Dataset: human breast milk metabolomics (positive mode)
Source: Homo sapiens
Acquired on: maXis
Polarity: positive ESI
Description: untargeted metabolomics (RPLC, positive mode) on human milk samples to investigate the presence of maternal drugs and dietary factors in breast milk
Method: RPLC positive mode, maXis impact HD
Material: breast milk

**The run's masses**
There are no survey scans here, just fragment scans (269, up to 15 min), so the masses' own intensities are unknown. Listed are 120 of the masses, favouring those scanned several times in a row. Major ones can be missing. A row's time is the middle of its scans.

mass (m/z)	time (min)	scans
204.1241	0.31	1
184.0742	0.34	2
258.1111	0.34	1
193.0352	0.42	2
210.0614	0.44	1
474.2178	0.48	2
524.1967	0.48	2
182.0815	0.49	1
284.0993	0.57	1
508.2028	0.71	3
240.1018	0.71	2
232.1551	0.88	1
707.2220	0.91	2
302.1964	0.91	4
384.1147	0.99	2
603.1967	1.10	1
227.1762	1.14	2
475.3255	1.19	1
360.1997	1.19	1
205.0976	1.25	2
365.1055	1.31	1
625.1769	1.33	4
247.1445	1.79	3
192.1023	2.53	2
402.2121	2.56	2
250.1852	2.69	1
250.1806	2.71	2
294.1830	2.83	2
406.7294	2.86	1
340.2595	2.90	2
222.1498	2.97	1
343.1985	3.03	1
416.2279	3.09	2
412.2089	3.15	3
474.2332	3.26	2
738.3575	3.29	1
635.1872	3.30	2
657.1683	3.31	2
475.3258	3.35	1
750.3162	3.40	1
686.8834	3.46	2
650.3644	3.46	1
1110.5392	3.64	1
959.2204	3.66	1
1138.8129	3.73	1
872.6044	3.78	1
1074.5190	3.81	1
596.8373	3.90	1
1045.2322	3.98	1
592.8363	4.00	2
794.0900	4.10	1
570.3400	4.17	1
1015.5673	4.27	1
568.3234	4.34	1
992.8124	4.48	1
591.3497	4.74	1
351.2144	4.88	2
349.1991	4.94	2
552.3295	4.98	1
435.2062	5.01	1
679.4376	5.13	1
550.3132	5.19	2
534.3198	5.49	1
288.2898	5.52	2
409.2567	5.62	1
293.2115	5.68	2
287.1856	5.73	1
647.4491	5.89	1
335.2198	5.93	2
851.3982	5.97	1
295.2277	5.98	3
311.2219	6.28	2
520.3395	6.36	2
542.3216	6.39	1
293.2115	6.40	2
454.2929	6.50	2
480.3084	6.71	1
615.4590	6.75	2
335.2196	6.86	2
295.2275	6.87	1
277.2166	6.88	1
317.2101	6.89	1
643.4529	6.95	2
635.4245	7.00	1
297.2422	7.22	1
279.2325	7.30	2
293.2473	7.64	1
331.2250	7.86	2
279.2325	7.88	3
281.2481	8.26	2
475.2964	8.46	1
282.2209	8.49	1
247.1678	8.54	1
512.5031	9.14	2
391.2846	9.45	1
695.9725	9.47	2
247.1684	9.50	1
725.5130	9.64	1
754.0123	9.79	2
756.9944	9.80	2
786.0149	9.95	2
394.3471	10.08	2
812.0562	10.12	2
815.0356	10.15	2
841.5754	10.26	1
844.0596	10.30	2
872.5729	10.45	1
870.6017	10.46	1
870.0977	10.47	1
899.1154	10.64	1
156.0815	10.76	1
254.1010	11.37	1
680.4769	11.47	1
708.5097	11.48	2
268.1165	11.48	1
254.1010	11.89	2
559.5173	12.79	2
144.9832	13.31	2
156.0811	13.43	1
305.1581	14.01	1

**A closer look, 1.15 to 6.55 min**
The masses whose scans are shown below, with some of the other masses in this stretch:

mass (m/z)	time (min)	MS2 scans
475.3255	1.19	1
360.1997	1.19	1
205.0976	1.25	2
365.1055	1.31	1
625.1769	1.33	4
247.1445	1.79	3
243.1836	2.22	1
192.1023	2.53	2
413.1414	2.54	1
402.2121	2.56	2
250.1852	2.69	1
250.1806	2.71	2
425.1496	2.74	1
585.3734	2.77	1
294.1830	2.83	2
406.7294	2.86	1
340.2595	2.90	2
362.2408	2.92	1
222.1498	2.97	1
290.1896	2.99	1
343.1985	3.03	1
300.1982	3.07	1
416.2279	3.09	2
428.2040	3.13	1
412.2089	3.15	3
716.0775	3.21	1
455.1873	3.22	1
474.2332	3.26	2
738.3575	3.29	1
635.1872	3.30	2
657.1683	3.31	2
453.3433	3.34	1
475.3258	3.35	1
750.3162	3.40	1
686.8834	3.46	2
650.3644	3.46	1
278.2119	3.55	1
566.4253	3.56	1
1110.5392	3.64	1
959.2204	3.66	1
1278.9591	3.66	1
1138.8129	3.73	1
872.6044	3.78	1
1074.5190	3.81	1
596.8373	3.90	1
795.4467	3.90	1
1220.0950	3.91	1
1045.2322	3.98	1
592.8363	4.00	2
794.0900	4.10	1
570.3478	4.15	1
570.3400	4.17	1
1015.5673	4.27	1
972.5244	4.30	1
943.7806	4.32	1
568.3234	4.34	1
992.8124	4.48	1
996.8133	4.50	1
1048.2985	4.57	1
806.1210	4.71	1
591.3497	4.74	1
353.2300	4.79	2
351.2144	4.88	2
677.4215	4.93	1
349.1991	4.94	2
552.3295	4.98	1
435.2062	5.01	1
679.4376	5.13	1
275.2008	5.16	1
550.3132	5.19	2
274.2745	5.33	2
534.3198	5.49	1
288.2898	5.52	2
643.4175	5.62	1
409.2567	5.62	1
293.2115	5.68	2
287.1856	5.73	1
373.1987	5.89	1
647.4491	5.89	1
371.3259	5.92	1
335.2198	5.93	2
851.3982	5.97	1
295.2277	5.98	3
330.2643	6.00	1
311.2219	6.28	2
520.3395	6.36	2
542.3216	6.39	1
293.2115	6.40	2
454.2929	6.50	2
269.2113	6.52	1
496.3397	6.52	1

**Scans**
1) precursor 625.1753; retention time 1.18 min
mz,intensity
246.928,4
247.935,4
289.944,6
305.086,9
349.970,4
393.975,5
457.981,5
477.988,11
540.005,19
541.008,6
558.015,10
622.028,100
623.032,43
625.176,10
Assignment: Composition C28H33O16+; not identified further. Some main peaks are unassigned, so the spectrum may be mixed.

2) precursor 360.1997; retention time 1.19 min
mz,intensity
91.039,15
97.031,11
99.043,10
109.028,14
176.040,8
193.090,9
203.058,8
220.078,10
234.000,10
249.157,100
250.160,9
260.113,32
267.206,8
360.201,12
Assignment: Fragments with one fitting formula: 91.039 C3H7O3+. No confident formula. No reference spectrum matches.

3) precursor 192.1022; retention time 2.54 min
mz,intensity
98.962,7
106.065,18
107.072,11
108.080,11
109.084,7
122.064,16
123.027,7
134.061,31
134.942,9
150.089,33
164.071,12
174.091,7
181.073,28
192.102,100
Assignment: Composition C11H14NO2+; not identified further.

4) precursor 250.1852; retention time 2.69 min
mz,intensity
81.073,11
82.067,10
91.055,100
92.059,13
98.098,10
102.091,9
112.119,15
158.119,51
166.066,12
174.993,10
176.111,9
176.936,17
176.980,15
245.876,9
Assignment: No confident formula. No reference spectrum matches.

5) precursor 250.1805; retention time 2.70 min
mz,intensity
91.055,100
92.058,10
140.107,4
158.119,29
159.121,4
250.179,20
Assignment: Fragments with one fitting formula: 91.055 C7H7+. Possible markers: 91.055 (benzyl or tropylium). Ranked ion formulas (unconfirmed): C15H24NO2+, score 0.43. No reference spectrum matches.

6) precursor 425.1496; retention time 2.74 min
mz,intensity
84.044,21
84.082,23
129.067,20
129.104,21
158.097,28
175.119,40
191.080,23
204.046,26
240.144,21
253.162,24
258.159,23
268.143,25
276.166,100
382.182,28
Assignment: Tentative composition C18H25N4O6S+. This scan alone may not settle the call. Confidence 0.70.
Candidates for C18H24N4O6S [M+H]+, with the chance of each:
Cc1cc(C)nc(NS(=O)(=O)c2ccc(NC3OC(C)C(O)C(O)C3O)cc2)n1 (in silico) (10%)
not listed (90%)
Peaks:
84.044 C4H6NO+
84.082 C5H10N+
129.067 C5H9N2O2+
129.104 C6H13N2O+
158.097 C11H12N+
175.119 C6H15N4O2+
191.080 C10H11N2O2+
253.162 C15H25OS+
268.143 C16H18N3O+

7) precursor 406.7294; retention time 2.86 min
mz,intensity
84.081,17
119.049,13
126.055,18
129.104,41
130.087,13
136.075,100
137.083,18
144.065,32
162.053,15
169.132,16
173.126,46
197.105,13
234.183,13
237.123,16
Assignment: Fragments with one fitting formula: 84.081 C5H10N+. Possible markers: 84.081 (lysine or pipecolate immonium). No confident formula. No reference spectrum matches.

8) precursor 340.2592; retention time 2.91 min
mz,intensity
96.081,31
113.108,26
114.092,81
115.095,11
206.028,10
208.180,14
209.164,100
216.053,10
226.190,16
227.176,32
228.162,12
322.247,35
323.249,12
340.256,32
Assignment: [M+H]+ of C18H33N3O3, probably O=C1CCCCCNC(=O)CCCCCNC(=O)CCCCCN1. Confidence 0.70. Likely class: Lactams. This scan alone may not settle the call.
Candidates for C18H33N3O3 [M+H]+, with the chance of each:
O=C1CCCCCNC(=O)CCCCCNC(=O)CCCCCN1 (70%)
not listed (30%)
Peaks:
96.081 C6H10N+
113.108 C6H13N2+
114.092 C6H12NO+
208.180 C12H22N3+
209.164 C12H21N2O+
226.190 C12H24N3O+
227.176 C12H23N2O2+
322.247 C18H32N3O2+ loss of H2O

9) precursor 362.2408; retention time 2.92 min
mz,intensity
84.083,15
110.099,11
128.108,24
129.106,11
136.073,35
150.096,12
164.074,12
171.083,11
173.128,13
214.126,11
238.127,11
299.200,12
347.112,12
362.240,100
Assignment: Elutes with scan 8, and the two masses fit one molecule, C18H33N3O3, as [M+H]+ there and [M+Na]+ here. So this ion is probably C18H33N3NaO3+.

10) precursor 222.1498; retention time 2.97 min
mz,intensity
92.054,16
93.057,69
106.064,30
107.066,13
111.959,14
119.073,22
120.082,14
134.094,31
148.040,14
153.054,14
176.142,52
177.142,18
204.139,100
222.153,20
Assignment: Composition C13H20NO2+; not identified further.

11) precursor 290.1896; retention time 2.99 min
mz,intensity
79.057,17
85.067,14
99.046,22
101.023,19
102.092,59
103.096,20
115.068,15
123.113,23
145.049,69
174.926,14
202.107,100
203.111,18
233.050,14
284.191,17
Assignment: Fragments with one fitting formula: 99.046 C5H7O2+. No confident formula. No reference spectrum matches.

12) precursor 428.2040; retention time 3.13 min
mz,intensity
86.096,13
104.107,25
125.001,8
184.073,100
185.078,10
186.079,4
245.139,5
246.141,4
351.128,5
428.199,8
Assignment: Probably LPC 9:1;O2, C17H34NO9P, as [M+H]+. This scan alone may not settle the call. Confidence 0.83.
Peaks:
86.096 C5H12N+
104.107 C5H14NO+
125.001 C2H6O4P+
184.073 C5H15NO4P+
245.139 C12H21O5+

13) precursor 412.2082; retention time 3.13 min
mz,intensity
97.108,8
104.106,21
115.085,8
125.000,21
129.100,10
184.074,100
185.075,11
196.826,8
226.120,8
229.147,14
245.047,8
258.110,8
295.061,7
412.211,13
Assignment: A weak lead: LPC 9:1;O, C17H34NO8P, [M+H]+. This scan alone may not settle the call. Confidence 0.63.
Peaks:
104.106 C5H14NO+
125.000 C2H6O4P+
226.120 C8H21NO4P+
258.110 C8H21NO6P+
412.211 precursor

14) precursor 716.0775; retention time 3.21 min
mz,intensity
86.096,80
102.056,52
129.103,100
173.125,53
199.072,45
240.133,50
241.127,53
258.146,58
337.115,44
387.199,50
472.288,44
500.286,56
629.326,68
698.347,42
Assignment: Fragments with one fitting formula: 102.056 C4H8NO2+, 86.096 C5H12N+. Possible markers: 86.096 (leucine or isoleucine immonium). No confident formula. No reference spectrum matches.

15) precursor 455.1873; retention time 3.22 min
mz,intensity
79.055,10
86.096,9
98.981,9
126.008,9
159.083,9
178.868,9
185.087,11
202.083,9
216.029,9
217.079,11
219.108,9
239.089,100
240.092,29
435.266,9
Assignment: Tentatively Lactone G (AA-DEG), O=C1CCCCC(=O)OCCOCCO1 (C10H16O5, [2M+Na]+). Another ion of the same compound would help confirm this. Confidence 0.50.
Peaks:
79.055 C6H7+
239.089 C10H16NaO5+

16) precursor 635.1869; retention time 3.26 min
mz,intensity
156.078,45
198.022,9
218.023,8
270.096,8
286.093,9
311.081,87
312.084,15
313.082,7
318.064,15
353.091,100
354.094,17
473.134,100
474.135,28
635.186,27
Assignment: Likely COc1cc(NS(=O)(=O)c2ccc(NC3OC(CO)C(OC4OC(CO)C(O)C(O)C4O)C(O)C3O)cc2)nc(OC)n1 or a close isomer (C24H34N4O14S, [M+H]+). Confidence 0.74.
Peaks:
156.078 C6H10N3O2+
198.022 C8H8NO3S+
635.186 precursor

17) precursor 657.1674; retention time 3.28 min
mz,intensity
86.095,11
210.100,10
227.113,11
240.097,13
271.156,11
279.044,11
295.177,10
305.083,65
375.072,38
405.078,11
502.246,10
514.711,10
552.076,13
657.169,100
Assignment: Comes out with scan 16, and together they fit one molecule, C24H34N4O14S, as [M+H]+ there and [M+Na]+ here. Tentatively COc1cc(NS(=O)(=O)c2ccc(NC3OC(CO)C(OC4OC(CO)C(O)C(O)C4O)C(O)C3O)cc2)nc(OC)n1 or a related isomer (C24H34N4O14S, [M+Na]+). Another ion of the same compound would help confirm this. Confidence 0.69.
Peaks:
86.095 C5H12N+
210.100 C11H13N3Na+
552.076 C21H23NNaO13S+
657.169 precursor

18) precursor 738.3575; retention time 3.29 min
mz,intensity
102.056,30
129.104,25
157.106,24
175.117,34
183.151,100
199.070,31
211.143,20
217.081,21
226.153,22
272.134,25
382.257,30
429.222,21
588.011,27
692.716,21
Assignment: Fragments with one fitting formula: 102.056 C4H8NO2+. No confident formula. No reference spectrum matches.

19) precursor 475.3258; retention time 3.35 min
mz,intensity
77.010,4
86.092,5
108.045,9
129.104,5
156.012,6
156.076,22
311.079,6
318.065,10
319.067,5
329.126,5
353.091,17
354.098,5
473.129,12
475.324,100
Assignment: Composition C24H44N4NaO4+; not identified further. Another ion of the same compound would help confirm this.

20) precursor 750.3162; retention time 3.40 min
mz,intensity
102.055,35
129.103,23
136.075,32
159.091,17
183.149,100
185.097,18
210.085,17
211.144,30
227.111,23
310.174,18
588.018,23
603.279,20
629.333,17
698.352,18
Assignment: Fragments with one fitting formula: 102.055 C4H8NO2+. No confident formula. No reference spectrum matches.

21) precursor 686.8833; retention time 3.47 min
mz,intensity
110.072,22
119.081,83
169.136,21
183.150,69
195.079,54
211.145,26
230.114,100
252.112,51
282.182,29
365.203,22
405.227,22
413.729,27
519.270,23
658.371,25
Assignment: Fragments with one fitting formula: 169.136 C9H17N2O+. No confident formula. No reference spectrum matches.

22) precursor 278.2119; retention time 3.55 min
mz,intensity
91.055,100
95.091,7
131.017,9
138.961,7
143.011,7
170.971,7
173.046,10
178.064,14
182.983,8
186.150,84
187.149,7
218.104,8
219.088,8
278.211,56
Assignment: Likely formula C17H27NO2 ([M+H]+, ion C17H28NO2+). Confidence 0.79.
Peaks:
91.055 C7H7+
186.150 C10H20NO2+ loss of C7H8
187.149 C14H19+ loss of C3H9NO2
278.211 precursor

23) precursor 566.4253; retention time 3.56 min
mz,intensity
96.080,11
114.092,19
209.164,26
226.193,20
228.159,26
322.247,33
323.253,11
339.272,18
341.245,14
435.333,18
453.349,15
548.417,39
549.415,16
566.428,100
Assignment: Likely formula C30H55N5O5 ([M+H]+, ion C30H56N5O5+). Confidence 0.80.
Candidates for C30H55N5O5 [M+H]+, with the chance of each:
O=C1CCCCCNC(=O)CCCCCNC(=O)CCCCCNC(=O)CCCCCNC(=O)CCCCCN1 (45%)
not listed (55%)
Peaks:
96.080 C6H10N+
114.092 C6H12NO+
209.164 C12H21N2O+
226.193 C12H24N3O+
341.245 C18H33N2O4+
435.333 C24H43N4O3+
548.417 C30H54N5O4+ loss of H2O
566.428 precursor

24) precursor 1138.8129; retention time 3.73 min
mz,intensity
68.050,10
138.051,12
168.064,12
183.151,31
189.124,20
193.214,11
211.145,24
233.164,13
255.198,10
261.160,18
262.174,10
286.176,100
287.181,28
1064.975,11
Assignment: Fragments with one fitting formula: 68.050 C4H6N+. No confident formula. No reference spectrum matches.

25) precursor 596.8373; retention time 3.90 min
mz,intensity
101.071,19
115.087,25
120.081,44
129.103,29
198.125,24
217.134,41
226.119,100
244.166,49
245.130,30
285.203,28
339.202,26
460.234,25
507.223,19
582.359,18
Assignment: Fragments with one fitting formula: 115.087 C5H11N2O+, 101.071 C4H9N2O+. No confident formula. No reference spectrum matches.

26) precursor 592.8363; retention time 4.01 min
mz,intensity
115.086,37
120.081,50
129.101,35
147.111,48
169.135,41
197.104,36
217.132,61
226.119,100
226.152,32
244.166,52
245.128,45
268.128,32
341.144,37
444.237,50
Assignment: Fragments with one fitting formula: 115.086 C5H11N2O+. No confident formula. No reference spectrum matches.

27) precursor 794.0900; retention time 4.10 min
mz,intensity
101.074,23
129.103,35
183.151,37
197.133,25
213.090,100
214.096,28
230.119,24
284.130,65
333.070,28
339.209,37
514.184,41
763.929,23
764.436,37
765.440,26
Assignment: No confident formula. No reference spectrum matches.

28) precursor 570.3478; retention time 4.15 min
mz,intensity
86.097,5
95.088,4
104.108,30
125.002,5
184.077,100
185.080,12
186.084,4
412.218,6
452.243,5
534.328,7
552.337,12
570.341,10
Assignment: Precursor loses H2O to 552.337. Fragments with one fitting formula: 104.108 C5H14NO+, 86.097 C5H12N+. Possible markers: 104.108 (choline). No confident formula. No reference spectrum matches.

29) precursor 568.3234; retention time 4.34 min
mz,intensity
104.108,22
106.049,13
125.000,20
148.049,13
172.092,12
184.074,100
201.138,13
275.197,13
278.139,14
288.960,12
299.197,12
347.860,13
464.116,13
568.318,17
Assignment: Tentative composition C26H51NO10P+. This scan alone may not settle the call.

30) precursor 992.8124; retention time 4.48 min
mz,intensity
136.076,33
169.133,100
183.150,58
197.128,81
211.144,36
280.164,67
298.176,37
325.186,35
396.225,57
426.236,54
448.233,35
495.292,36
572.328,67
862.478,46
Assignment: No confident formula. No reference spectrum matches.

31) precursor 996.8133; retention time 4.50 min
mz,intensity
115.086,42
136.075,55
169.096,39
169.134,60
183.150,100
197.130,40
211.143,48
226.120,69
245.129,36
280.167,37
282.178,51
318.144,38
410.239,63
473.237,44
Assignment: Fragments with one fitting formula: 115.086 C5H11N2O+. No confident formula. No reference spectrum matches.

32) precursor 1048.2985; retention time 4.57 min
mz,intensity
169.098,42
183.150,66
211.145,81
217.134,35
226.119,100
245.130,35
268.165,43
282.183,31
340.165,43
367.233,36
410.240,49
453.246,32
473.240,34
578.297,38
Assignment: No confident formula. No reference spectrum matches.

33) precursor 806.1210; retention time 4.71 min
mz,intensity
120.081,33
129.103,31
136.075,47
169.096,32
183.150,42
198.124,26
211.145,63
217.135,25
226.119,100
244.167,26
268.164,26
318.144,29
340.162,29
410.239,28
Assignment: No confident formula. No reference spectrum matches.

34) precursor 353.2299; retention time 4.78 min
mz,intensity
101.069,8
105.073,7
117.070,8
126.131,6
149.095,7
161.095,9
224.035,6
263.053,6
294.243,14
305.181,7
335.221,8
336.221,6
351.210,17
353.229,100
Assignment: Tentative composition C18H34NaO5+. Another ion of the same compound would help confirm this.

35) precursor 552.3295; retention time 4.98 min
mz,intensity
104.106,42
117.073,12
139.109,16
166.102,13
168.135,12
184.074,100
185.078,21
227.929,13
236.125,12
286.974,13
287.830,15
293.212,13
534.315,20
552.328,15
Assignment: Tentative composition C26H51NO9P+.

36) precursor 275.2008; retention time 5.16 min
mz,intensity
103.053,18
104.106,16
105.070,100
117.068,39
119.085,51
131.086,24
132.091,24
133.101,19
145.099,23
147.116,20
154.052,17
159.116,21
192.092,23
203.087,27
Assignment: Composition C18H27O2+; not identified further. Some main peaks are unassigned, so the spectrum may be mixed.

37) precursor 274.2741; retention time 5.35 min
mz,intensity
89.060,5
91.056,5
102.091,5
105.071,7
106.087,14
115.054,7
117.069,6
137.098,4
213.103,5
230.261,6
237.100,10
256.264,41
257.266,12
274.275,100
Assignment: Tentative composition C16H36NO2+. Confidence 0.84.
Peaks:
102.091 C5H12NO+
106.087 C4H12NO2+
256.264 C16H34NO+ loss of H2O
274.275 precursor

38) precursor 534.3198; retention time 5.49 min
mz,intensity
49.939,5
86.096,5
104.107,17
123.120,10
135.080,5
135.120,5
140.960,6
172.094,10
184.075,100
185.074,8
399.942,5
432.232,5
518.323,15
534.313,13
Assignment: Tentative composition C26H49NO8P+. Confidence 0.80. Likely class: Glycerophospholipids.
Peaks:
86.096 C5H12N+
104.107 C5H14NO+
135.080 C9H11O+
140.960 CH2O6P+
432.232 C24H35NO4P+

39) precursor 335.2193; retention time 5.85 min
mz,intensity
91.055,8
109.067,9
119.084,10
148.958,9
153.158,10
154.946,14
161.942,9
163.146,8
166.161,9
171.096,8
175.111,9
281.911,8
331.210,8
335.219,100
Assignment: Tentative composition C18H32NaO4+. Another ion of the same compound would help confirm this.

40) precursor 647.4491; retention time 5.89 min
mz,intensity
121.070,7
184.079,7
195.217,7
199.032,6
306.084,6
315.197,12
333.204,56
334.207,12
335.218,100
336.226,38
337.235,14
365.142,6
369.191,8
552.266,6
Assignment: Tentative composition C36H64NaO8+. This scan alone may not settle the call. Confidence 0.79.
Peaks:
315.197 C20H27O3+
335.218 C18H32NaO4+
337.235 C18H34NaO4+

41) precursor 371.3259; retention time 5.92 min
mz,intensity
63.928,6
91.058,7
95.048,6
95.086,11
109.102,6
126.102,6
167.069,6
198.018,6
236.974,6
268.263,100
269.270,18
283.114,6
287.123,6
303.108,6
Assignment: Tentative composition C21H43N2O3+. Confidence 0.78.
Peaks:
95.048 C6H7O+
95.086 C7H11+
109.102 C8H13+
268.263 C17H34NO+

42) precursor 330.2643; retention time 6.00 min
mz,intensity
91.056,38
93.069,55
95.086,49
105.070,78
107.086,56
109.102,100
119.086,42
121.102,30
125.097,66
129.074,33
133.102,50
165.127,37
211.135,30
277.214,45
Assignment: Tentative composition C18H36NO4+. Confidence 0.66.
Peaks:
91.056 C7H7+
93.069 C7H9+
95.086 C7H11+
105.070 C8H9+
107.086 C8H11+
109.102 C8H13+
119.086 C9H11+
121.102 C9H13+
125.097 C8H13O+
133.102 C10H13+
165.127 C11H17O+

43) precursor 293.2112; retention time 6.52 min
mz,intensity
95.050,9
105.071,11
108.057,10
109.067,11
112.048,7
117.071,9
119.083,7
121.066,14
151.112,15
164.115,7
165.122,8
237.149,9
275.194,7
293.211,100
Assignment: Tentative composition C18H29O3+.

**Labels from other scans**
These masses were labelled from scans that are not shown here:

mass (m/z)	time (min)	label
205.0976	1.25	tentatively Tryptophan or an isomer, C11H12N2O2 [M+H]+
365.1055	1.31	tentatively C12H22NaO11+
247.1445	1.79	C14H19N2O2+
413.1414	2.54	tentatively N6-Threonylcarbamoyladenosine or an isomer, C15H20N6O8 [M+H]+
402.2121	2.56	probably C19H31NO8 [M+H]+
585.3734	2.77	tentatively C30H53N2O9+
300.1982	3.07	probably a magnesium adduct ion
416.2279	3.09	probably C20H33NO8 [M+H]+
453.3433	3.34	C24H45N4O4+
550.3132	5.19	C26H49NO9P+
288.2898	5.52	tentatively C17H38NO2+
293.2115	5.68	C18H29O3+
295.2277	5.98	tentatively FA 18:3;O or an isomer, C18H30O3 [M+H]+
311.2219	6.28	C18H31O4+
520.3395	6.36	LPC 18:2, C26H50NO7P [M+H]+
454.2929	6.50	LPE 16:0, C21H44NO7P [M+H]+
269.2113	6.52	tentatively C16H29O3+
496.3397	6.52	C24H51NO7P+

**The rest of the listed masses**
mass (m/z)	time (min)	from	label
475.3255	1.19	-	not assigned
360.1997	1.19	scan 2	not assigned
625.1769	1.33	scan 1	probably C28H33O16+ (the spectrum may be mixed)
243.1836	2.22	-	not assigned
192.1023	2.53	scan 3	probably C11H14NO2+
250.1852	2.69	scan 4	not assigned
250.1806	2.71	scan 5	not assigned
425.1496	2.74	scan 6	tentatively C18H25N4O6S+
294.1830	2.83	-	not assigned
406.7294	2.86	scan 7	not assigned
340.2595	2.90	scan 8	likely O=C1CCCCCNC(=O)CCCCCNC(=O)CCCCCN1, C18H33N3O3 [M+H]+, usually a lab contaminant
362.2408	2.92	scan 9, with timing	probably [M+Na]+ of the molecule that gives 340.2595 (likely O=C1CCCCCNC(=O)CCCCCNC(=O)CCCCCN1), usually a lab contaminant
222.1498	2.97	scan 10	probably C13H20NO2+
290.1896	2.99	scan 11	not assigned
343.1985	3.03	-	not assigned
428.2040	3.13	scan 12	likely LPC 9:1;O2, C17H34NO9P [M+H]+
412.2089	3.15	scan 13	tentatively LPC 9:1;O, C17H34NO8P [M+H]+
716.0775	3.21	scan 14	not assigned
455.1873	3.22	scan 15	tentatively Lactone G (AA-DEG), C10H16O5 [2M+Na]+, usually a lab contaminant
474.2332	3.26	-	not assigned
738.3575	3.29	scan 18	not assigned
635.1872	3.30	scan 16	likely COc1cc(NS(=O)(=O)c2ccc(NC3OC(CO)C(OC4OC(CO)C(O)C(O)C4O)C(O)C3O)cc2)nc(OC)n1 or an isomer, C24H34N4O14S [M+H]+
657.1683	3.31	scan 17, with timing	probably [M+Na]+ of the molecule that gives 635.1872 (C24H34N4O14S)
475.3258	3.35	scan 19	probably C24H44N4NaO4+
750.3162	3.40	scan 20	not assigned
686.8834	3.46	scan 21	not assigned
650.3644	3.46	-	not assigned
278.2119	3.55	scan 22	probably C17H27NO2 [M+H]+
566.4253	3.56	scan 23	probably C30H55N5O5 [M+H]+
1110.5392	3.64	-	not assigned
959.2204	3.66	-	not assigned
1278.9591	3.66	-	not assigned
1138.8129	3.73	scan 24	not assigned
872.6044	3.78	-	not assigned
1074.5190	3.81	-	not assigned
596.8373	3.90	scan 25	not assigned
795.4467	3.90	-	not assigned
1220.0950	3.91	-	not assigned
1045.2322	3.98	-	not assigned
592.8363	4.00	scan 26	not assigned
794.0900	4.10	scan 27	not assigned
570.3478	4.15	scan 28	not assigned
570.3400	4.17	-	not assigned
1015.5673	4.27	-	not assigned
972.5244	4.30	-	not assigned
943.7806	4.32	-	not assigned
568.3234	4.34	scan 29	tentatively C26H51NO10P+
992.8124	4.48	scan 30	not assigned
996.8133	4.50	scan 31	not assigned
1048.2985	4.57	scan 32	not assigned
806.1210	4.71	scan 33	not assigned
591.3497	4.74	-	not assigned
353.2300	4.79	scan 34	tentatively C18H34NaO5+
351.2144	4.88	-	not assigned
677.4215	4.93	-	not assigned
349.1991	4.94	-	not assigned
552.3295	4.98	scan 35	tentatively C26H51NO9P+
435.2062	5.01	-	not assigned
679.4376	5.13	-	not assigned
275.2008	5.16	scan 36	probably C18H27O2+ (the spectrum may be mixed)
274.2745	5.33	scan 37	tentatively C16H36NO2+
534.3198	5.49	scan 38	tentatively C26H49NO8P+
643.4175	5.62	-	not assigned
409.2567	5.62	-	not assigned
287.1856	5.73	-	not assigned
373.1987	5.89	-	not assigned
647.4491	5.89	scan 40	tentatively C36H64NaO8+
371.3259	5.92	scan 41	tentatively C21H43N2O3+
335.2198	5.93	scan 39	tentatively C18H32NaO4+
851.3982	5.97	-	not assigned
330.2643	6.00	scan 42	tentatively C18H36NO4+
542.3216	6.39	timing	probably [M+Na]+ of the molecule that gives 520.3395 (LPC 18:2)
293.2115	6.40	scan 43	tentatively C18H29O3+

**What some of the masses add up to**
- At 2.90 min, 2 masses probably come from one molecule, likely O=C1CCCCCNC(=O)CCCCCNC(=O)CCCCCN1 (C18H33N3O3), usually a lab contaminant: 340.2595 [M+H]+ and 362.2408 [M+Na]+.
- At 3.30 min, 2 masses probably come from one molecule, likely COc1cc(NS(=O)(=O)c2ccc(NC3OC(CO)C(OC4OC(CO)C(O)C(O)C4O)C(O)C3O)cc2)nc(OC)n1 or an isomer (C24H34N4O14S): 635.1872 [M+H]+ and 657.1683 [M+Na]+.
- At 6.36 min, 2 masses probably come from one molecule, LPC 18:2 (C26H50NO7P): 520.3395 [M+H]+ and 542.3216 [M+Na]+.